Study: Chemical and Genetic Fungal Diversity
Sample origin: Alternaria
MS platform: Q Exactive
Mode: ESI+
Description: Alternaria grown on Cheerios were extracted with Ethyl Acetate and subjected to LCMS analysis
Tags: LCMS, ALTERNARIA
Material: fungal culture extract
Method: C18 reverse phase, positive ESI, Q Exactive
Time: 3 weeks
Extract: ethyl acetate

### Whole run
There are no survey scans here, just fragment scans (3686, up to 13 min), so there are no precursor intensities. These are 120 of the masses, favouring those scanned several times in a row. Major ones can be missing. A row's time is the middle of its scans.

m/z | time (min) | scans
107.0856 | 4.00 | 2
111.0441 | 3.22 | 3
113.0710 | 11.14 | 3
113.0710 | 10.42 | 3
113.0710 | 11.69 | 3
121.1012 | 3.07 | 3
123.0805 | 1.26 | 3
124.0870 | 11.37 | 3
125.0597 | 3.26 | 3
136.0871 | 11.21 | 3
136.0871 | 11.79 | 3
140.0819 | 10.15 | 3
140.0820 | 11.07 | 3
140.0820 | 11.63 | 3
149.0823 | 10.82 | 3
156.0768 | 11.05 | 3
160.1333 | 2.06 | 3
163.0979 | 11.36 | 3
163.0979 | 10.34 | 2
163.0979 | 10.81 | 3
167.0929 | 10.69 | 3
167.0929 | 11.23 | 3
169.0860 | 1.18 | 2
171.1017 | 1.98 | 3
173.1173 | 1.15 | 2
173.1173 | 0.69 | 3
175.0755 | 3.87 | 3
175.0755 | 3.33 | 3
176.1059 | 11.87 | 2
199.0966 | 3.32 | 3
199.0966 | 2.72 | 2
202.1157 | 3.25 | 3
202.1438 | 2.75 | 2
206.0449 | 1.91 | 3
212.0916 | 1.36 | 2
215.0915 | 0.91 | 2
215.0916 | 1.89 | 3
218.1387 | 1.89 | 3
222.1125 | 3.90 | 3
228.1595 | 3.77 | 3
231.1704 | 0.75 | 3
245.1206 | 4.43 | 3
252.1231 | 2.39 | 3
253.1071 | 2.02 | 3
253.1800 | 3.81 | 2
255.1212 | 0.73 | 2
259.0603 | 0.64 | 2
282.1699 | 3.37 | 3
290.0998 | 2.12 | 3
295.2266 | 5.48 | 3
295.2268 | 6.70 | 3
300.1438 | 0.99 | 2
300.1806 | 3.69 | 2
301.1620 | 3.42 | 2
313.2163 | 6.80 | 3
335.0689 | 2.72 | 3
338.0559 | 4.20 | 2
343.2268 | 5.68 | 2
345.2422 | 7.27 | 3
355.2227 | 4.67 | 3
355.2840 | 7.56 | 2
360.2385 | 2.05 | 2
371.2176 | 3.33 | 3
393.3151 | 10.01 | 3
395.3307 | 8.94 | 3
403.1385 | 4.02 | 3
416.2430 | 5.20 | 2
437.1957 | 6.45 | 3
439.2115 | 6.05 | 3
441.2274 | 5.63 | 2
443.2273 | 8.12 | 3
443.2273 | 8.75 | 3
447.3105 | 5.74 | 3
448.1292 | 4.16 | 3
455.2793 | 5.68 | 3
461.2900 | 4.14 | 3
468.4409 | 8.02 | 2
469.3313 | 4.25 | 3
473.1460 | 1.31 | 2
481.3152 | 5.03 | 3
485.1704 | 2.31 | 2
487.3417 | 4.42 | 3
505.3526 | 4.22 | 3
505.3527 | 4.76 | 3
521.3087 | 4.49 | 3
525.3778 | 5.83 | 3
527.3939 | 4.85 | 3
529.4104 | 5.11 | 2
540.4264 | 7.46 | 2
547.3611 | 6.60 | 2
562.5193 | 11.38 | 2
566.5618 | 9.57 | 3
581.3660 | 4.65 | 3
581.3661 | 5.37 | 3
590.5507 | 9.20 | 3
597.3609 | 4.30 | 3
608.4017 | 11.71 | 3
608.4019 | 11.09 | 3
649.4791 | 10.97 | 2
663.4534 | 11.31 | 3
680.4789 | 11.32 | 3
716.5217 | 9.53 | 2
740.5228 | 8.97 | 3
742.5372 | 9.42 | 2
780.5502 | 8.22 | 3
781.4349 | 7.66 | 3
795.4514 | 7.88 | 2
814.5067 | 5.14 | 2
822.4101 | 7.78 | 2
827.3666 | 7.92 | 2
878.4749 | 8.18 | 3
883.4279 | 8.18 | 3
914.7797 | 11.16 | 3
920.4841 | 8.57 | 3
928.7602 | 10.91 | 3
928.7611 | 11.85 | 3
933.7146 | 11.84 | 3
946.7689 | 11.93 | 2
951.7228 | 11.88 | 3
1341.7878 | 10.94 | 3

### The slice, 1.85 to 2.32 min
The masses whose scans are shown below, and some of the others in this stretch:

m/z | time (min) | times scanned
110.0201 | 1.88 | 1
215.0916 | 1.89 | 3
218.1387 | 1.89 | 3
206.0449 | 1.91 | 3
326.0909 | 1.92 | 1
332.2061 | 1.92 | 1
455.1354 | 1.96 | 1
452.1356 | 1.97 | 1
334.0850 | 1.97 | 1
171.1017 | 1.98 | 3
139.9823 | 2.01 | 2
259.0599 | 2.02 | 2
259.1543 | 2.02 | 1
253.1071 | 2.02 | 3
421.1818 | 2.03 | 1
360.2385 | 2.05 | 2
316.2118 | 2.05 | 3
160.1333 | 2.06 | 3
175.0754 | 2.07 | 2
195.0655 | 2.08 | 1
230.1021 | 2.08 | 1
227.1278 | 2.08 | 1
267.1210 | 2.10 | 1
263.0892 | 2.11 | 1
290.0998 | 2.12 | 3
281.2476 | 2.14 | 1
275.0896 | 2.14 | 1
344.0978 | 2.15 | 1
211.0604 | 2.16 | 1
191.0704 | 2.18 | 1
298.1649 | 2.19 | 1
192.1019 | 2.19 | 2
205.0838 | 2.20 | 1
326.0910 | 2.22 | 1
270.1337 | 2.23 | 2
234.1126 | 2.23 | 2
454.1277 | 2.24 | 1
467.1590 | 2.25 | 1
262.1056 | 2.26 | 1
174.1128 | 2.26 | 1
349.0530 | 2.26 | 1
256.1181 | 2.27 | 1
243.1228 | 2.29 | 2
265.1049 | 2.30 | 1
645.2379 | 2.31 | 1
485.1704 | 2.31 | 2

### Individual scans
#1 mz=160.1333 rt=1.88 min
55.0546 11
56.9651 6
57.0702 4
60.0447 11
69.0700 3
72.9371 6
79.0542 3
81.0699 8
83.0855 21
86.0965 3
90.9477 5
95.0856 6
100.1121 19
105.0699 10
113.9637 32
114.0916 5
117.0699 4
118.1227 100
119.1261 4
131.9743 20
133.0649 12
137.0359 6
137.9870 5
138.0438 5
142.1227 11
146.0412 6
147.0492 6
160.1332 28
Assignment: Composition C8H18NO2+; not identified further.
Peak assignments:
  160.1332: C8H18NO2+ precursor
  142.1227: C8H16NO+ (H2O lost)
  118.1227: C6H16NO+ (C2H2O lost)
  114.0916: C6H12NO+ (C2H6O lost)
  100.1121: C6H14N+ (C2H4O2 lost)
  95.0856: C7H11+
  83.0855: C6H11+ (C2H7NO2 lost)
  81.0699: C6H9+
  60.0447: C2H6NO+
  55.0546: C4H7+

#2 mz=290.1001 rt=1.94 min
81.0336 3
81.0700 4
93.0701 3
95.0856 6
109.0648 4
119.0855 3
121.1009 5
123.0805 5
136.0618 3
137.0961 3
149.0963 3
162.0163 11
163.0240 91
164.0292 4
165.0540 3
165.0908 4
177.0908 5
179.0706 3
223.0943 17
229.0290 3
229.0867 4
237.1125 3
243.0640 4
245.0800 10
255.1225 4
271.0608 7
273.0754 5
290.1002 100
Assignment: Likely formula C13H17NO5 ([M+Na]+, ion C13H17NNaO5+).
Peak assignments:
  290.1002: C13H17NNaO5+ precursor
  223.0943: C10H16NaO4+ (C3HNO lost)
  177.0908: C11H13O2+
  165.0908: C10H13O2+
  163.0240: C6H6NNaO3+•
  162.0163: C6H5NNaO3+
  123.0805: C8H11O+
  109.0648: C7H9O+
  95.0856: C7H11+
  81.0700: C6H9+

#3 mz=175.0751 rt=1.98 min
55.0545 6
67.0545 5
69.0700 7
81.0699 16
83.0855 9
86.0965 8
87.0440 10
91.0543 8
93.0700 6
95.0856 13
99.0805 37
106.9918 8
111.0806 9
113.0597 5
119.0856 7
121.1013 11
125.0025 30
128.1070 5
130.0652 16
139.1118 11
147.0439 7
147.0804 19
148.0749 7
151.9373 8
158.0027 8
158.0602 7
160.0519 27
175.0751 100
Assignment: Precursor loses CO to 147.0804, C2H4 to 147.0439. Fragments with one fitting formula: 130.0652 C9H8N+, 128.1070 C7H14NO+, 119.0856 C9H11+, 111.0806 C7H11O+, 99.0805 C6H11O+, 95.0856 C7H11+, 93.0700 C7H9+, 91.0543 C7H7+, 86.0965 C5H12N+, 81.0699 C6H9+, 69.0700 C5H9+, 67.0545 C5H7+, 55.0545 C4H7+. Commonly read as 130.0652 (indole methylene), 91.0543 (benzyl or tropylium), 86.0965 (leucine or isoleucine immonium), though other structures fit.

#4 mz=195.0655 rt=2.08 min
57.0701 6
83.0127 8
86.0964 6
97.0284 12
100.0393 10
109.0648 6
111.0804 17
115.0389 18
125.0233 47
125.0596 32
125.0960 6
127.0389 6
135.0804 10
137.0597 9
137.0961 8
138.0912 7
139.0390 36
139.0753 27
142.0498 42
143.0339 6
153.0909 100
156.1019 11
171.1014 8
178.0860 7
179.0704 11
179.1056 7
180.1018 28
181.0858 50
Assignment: Likely formula C10H10O4 ([M+H]+, ion C10H11O4+). Much of the strong signal is not assigned to this ion.

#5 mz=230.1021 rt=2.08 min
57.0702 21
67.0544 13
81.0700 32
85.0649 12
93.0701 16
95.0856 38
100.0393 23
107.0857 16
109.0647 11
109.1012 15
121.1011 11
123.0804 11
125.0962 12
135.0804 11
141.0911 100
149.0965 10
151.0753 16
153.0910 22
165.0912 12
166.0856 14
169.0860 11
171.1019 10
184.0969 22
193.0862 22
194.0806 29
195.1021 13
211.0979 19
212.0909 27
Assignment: Likely formula C10H15NO5 ([M+H]+, ion C10H16NO5+).
Peak assignments:
  212.0909: C10H14NO4+ (H2O lost)
  194.0806: C10H12NO3+ (2 H2O lost)
  184.0969: C9H14NO3+ (CH2O2 lost)
  171.1019: C9H15O3+ (CHNO2 lost)
  169.0860: C9H13O3+ (CH3NO2 lost)
  166.0856: C9H12NO2+ (CH2O2 + H2O lost)
  153.0910: C9H13O2+ (CH3NO3 lost)
  151.0753: C9H11O2+ (CH5NO3 lost)
  141.0911: C8H13O2+ (C2H3NO3 lost)
  135.0804: C9H11O+ (CH5NO4 lost)
  125.0962: C8H13O+
  123.0804: C8H11O+
  109.1012: C8H13+
  109.0647: C7H9O+
  107.0857: C8H11+
  100.0393: C4H6NO2+
  95.0856: C7H11+
  93.0701: C7H9+
  85.0649: C5H9O+
  81.0700: C6H9+
  67.0544: C5H7+
  57.0702: C4H9+

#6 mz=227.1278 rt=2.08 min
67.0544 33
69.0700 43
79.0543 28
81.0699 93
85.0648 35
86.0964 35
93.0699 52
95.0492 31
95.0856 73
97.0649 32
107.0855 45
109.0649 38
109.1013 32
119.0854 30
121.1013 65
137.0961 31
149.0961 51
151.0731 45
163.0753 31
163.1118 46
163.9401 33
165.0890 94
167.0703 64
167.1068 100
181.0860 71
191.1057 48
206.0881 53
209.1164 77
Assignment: Precursor loses H2O to 209.1164, C2H4O2 to 167.1068, C5H8O4 to 95.0856, C6H10O4 to 81.0699. Fragments with one fitting formula: 167.1068 C10H15O2+, 167.0703 C9H11O3+, 163.1118 C11H15O+, 149.0961 C10H13O+, 137.0961 C9H13O+, 119.0854 C9H11+, 109.1013 C8H13+, 109.0649 C7H9O+, 107.0855 C8H11+, 97.0649 C6H9O+, 95.0856 C7H11+, 95.0492 C6H7O+, 93.0699 C7H9+, 86.0964 C5H12N+, 85.0648 C5H9O+, 81.0699 C6H9+, 79.0543 C6H7+, 69.0700 C5H9+, 67.0544 C5H7+. Commonly read as 86.0964 (leucine or isoleucine immonium), though other structures fit.

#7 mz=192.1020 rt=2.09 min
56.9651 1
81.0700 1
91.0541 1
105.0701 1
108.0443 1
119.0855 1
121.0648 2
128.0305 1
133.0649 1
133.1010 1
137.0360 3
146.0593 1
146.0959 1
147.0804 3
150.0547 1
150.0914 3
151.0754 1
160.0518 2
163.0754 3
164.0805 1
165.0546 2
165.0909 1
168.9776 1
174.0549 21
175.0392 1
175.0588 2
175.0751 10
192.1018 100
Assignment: Composition C11H14NO2+; not identified further.

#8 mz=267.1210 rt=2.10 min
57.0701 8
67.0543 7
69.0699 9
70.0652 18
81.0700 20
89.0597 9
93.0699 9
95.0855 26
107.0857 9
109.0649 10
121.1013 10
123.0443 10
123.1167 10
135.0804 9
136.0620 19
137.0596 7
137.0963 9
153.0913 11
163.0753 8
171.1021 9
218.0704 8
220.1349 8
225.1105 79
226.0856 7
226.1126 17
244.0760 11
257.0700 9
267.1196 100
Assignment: Precursor loses C2H2O to 225.1105. Fragments with one fitting formula: 171.1021 C9H15O3+, 153.0913 C9H13O2+, 137.0963 C9H13O+, 136.0620 C5H6N5+, 135.0804 C9H11O+, 123.1167 C9H15+, 123.0443 C7H7O2+, 109.0649 C7H9O+, 107.0857 C8H11+, 95.0855 C7H11+, 93.0699 C7H9+, 89.0597 C4H9O2+, 81.0700 C6H9+, 70.0652 C4H8N+, 69.0699 C5H9+, 67.0543 C5H7+, 57.0701 C4H9+. Commonly read as 136.0620 (protonated adenine), 70.0652 (proline immonium), though other structures fit.

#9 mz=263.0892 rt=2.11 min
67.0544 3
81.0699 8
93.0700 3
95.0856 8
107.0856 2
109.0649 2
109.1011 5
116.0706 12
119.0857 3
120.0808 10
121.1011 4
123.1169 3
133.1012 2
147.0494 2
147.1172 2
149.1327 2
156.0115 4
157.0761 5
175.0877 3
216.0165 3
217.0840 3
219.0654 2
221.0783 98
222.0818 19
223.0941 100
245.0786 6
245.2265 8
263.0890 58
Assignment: Ion formula probably C12H16NaO5+.
Candidates for C12H16O5 [M+Na]+, with the chance of each:
  CMPF, CCCc1oc(CCC(=O)O)c(C(=O)O)c1C 0.26
  not listed 0.74
Peak assignments:
  263.0890: C12H16NaO5+ precursor
  245.0786: C12H14NaO4+ (H2O lost)
  221.0783: C10H14NaO4+ (C2H2O lost)
  109.1011: C8H13+
  95.0856: C7H11+
  81.0699: C6H9+

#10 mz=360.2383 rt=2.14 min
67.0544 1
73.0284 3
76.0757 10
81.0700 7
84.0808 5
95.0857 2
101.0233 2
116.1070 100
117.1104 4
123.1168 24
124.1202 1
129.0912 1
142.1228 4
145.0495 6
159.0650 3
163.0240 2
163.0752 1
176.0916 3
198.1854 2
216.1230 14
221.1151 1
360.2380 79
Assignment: Likely formula C18H33NO6 ([M+H]+, ion C18H34NO6+).
Peak assignments:
  360.2380: C18H34NO6+ precursor
  216.1230: C10H18NO4+
  145.0495: C6H9O4+
  142.1228: C8H16NO+
  123.1168: C9H15+
  116.1070: C6H14NO+
  84.0808: C5H10N+
  81.0700: C6H9+
  76.0757: C3H10NO+

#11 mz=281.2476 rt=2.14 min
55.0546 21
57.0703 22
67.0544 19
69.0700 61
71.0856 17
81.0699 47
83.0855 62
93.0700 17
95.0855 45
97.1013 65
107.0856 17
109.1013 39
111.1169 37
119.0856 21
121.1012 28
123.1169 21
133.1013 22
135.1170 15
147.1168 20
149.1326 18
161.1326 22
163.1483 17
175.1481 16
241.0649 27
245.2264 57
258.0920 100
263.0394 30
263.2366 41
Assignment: Composition C18H33O2+; not identified further.
Peak assignments:
  263.2366: C18H31O+ (H2O lost)
  245.2264: C18H29+ (2 H2O lost)
  163.1483: C12H19+
  149.1326: C11H17+
  147.1168: C11H15+
  135.1170: C10H15+
  133.1013: C10H13+
  123.1169: C9H15+
  119.0856: C9H11+
  111.1169: C8H15+
  109.1013: C8H13+
  107.0856: C8H11+
  97.1013: C7H13+
  95.0855: C7H11+
  93.0700: C7H9+
  83.0855: C6H11+
  81.0699: C6H9+
  71.0856: C5H11+
  69.0700: C5H9+
  67.0544: C5H7+
  57.0703: C4H9+
  55.0546: C4H7+

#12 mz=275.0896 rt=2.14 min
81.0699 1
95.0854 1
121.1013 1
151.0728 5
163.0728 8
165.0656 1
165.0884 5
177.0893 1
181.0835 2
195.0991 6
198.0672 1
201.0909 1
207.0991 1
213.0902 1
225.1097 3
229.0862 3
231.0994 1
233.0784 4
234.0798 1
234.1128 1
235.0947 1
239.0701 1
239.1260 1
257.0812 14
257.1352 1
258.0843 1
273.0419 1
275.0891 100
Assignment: Ion formula probably C13H16NaO5+. This ion alone may not settle the call.

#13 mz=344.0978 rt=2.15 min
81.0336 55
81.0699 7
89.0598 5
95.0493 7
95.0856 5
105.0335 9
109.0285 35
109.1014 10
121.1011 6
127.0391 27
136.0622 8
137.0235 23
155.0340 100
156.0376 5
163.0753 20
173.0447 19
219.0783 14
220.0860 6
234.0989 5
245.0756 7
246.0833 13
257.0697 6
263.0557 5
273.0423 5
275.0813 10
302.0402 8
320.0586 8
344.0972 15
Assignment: Likely formula C14H14O9 ([M+NH4]+, ion C14H18NO9+).
Peak assignments:
  344.0972: C14H18NO9+ precursor
  263.0557: C13H11O6+
  173.0447: C7H9O5+
  163.0753: C10H11O2+
  155.0340: C7H7O4+
  137.0235: C7H5O3+
  127.0391: C6H7O3+
  109.1014: C8H13+
  109.0285: C6H5O2+
  105.0335: C7H5O+
  95.0856: C7H11+
  95.0493: C6H7O+
  89.0598: C4H9O2+
  81.0699: C6H9+
  81.0336: C5H5O+

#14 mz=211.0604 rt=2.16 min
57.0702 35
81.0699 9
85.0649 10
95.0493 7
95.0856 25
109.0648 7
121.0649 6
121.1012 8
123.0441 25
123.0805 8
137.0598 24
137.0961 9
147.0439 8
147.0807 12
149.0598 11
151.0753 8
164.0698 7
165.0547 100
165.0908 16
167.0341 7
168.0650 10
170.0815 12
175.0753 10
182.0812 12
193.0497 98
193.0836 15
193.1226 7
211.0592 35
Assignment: Likely formula C10H10O5 ([M+H]+, ion C10H11O5+).
Peak assignments:
  211.0592: C10H11O5+ precursor
  193.0497: C10H9O4+ (H2O lost)
  167.0341: C8H7O4+ (C2H4O lost)
  165.0547: C9H9O3+ (CH2O2 lost)
  149.0598: C9H9O2+ (CH2O3 lost)
  147.0439: C9H7O2+ (CH2O2 + H2O lost)
  137.0598: C8H9O2+ (C2H2O3 lost)
  123.0805: C8H11O+ (C2O4 lost)
  123.0441: C7H7O2+ (C3H4O3 lost)
  121.0649: C8H9O+ (C2H2O4 lost)
  109.0648: C7H9O+
  95.0856: C7H11+
  95.0493: C6H7O+
  81.0699: C6H9+

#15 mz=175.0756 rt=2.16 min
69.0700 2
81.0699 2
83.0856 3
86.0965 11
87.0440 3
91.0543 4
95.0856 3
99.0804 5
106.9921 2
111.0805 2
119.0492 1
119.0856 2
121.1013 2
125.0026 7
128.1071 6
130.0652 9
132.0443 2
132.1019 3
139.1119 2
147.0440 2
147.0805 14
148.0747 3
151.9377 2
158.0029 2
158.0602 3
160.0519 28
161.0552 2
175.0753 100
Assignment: Precursor loses CO to 147.0805. Fragments with one fitting formula: 130.0652 C9H8N+, 128.1071 C7H14NO+, 119.0856 C9H11+, 111.0805 C7H11O+, 99.0804 C6H11O+, 95.0856 C7H11+, 91.0543 C7H7+, 86.0965 C5H12N+, 81.0699 C6H9+, 69.0700 C5H9+. Commonly read as 130.0652 (indole methylene), 91.0543 (benzyl or tropylium), 86.0965 (leucine or isoleucine immonium), though other structures fit.

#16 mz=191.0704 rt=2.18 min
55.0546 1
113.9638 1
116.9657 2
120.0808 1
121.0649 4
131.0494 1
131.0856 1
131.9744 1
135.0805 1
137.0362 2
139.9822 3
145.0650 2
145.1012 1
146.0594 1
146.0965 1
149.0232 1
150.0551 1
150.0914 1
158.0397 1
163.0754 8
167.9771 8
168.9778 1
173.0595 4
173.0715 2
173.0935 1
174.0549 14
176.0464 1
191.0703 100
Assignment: Composition C11H11O3+; not identified further. May be an in-source fragment.

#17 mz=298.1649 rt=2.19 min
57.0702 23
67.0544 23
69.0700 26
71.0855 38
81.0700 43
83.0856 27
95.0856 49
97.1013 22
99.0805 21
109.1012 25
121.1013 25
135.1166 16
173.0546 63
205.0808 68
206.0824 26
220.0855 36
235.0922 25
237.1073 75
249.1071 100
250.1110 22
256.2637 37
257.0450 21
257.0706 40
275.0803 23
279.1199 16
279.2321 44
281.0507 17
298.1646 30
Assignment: Composition C15H24NO5+; not identified further. This scan alone may not settle the call. Much of the strong signal is not assigned to this ion.

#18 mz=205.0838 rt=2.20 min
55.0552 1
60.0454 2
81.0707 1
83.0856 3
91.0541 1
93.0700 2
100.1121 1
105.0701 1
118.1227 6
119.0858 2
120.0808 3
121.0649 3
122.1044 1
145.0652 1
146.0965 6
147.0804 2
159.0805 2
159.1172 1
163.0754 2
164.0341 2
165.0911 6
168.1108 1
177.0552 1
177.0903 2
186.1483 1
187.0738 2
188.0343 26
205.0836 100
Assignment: Fragments with one fitting formula: 165.0911 C10H13O2+, 121.0649 C8H9O+, 119.0858 C9H11+, 105.0701 C8H9+, 100.1121 C6H14N+, 93.0700 C7H9+, 83.0856 C6H11+.

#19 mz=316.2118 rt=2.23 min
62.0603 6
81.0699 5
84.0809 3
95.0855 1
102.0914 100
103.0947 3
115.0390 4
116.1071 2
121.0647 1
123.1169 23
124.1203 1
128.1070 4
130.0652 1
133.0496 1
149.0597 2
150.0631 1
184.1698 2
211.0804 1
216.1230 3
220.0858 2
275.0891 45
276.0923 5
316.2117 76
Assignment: Likely formula C16H29NO5 ([M+H]+, ion C16H30NO5+).
Candidates for C16H29NO5 [M+H]+, with the chance of each:
  COC(=O)CCC(=O)OCCN1C(C)(C)CC(O)CC1(C)C 0.11
  CC1(C)CC(OC(=O)CCCC(=O)O)CC(C)(C)N1CCO (in silico) 0.03
  COC(=O)CCC(=O)OC1CC(C)(C)N(CCO)C(C)(C)C1 (in silico) 0.03
  not listed 0.83
Peak assignments:
  316.2117: C16H30NO5+ precursor
  123.1169: C9H15+
  115.0390: C5H7O3+
  102.0914: C5H12NO+
  81.0699: C6H9+
  62.0603: C2H8NO+

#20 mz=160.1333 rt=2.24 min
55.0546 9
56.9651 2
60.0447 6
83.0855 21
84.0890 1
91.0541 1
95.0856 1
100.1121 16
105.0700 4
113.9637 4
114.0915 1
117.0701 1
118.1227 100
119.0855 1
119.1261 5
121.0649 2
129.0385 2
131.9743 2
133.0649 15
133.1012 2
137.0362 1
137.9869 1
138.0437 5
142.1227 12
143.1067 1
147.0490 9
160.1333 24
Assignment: Composition C8H18NO2+; not identified further.
Peak assignments:
  160.1333: C8H18NO2+ precursor
  142.1227: C8H16NO+ (H2O lost)
  118.1227: C6H16NO+ (C2H2O lost)
  100.1121: C6H14N+ (C2H4O2 lost)
  83.0855: C6H11+ (C2H7NO2 lost)
  60.0447: C2H6NO+
  55.0546: C4H7+

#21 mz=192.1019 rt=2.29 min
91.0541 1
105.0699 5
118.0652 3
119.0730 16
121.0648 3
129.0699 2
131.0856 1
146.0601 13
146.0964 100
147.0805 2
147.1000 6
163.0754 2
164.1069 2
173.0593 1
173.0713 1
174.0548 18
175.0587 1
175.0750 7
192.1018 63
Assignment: Composition C11H14NO2+; not identified further.
Peak assignments:
  192.1018: C11H14NO2+ precursor
  175.0750: C11H11O2+ (NH3 lost)
  146.0964: C10H12N+ (CH2O2 lost)
  146.0601: C9H8NO+ (C2H6O lost)
  119.0730: C8H9N+•
  105.0699: C8H9+ (C3H5NO2 lost)

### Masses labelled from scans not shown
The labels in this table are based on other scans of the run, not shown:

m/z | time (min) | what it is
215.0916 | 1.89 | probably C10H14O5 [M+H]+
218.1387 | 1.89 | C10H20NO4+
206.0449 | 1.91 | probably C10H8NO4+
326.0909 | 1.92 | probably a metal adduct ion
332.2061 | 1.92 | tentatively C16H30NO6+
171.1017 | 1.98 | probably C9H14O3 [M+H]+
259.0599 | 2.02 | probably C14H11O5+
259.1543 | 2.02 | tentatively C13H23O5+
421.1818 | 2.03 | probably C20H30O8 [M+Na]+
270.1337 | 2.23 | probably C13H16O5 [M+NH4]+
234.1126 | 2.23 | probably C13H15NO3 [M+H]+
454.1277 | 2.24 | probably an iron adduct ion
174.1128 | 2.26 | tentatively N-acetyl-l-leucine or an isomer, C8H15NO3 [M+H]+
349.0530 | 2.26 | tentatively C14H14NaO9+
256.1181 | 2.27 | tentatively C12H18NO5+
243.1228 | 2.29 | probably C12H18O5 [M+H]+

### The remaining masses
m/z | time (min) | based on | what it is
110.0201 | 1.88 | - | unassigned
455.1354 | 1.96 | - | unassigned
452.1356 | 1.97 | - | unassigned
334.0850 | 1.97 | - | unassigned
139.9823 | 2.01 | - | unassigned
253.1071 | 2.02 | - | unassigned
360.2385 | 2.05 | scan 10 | probably C18H33NO6 [M+H]+
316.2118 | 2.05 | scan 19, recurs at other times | probably C16H29NO5 [M+H]+ (perhaps background, or a peak's tail)
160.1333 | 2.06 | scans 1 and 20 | C8H18NO2+
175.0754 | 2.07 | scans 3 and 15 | unassigned
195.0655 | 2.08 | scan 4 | probably C10H10O4 [M+H]+ (the spectrum may be mixed)
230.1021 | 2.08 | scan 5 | probably C10H15NO5 [M+H]+
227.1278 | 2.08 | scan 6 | unassigned
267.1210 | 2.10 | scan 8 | unassigned
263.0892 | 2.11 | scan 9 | tentatively C12H16NaO5+
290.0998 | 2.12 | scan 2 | probably C13H17NO5 [M+Na]+
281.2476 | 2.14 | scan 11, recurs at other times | C18H33O2+ (perhaps background, or a peak's tail)
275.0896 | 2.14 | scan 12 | tentatively C13H16NaO5+
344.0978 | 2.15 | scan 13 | probably C14H14O9 [M+NH4]+
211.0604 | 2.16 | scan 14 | probably C10H10O5 [M+H]+
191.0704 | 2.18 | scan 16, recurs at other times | probably C11H11O3+ (perhaps background, or a peak's tail)
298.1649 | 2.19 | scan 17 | probably C15H24NO5+ (the spectrum may be mixed)
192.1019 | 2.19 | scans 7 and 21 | probably C11H14NO2+
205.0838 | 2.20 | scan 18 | unassigned
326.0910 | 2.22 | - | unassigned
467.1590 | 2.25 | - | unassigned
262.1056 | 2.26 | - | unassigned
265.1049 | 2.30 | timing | probably [M+Na]+ of the molecule that gives 243.1228 (C12H18O5)
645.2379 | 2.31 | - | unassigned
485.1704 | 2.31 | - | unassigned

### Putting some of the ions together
- At 2.29 min, 2 masses probably come from one molecule, C12H18O5: 243.1228 [M+H]+ and 265.1049 [M+Na]+.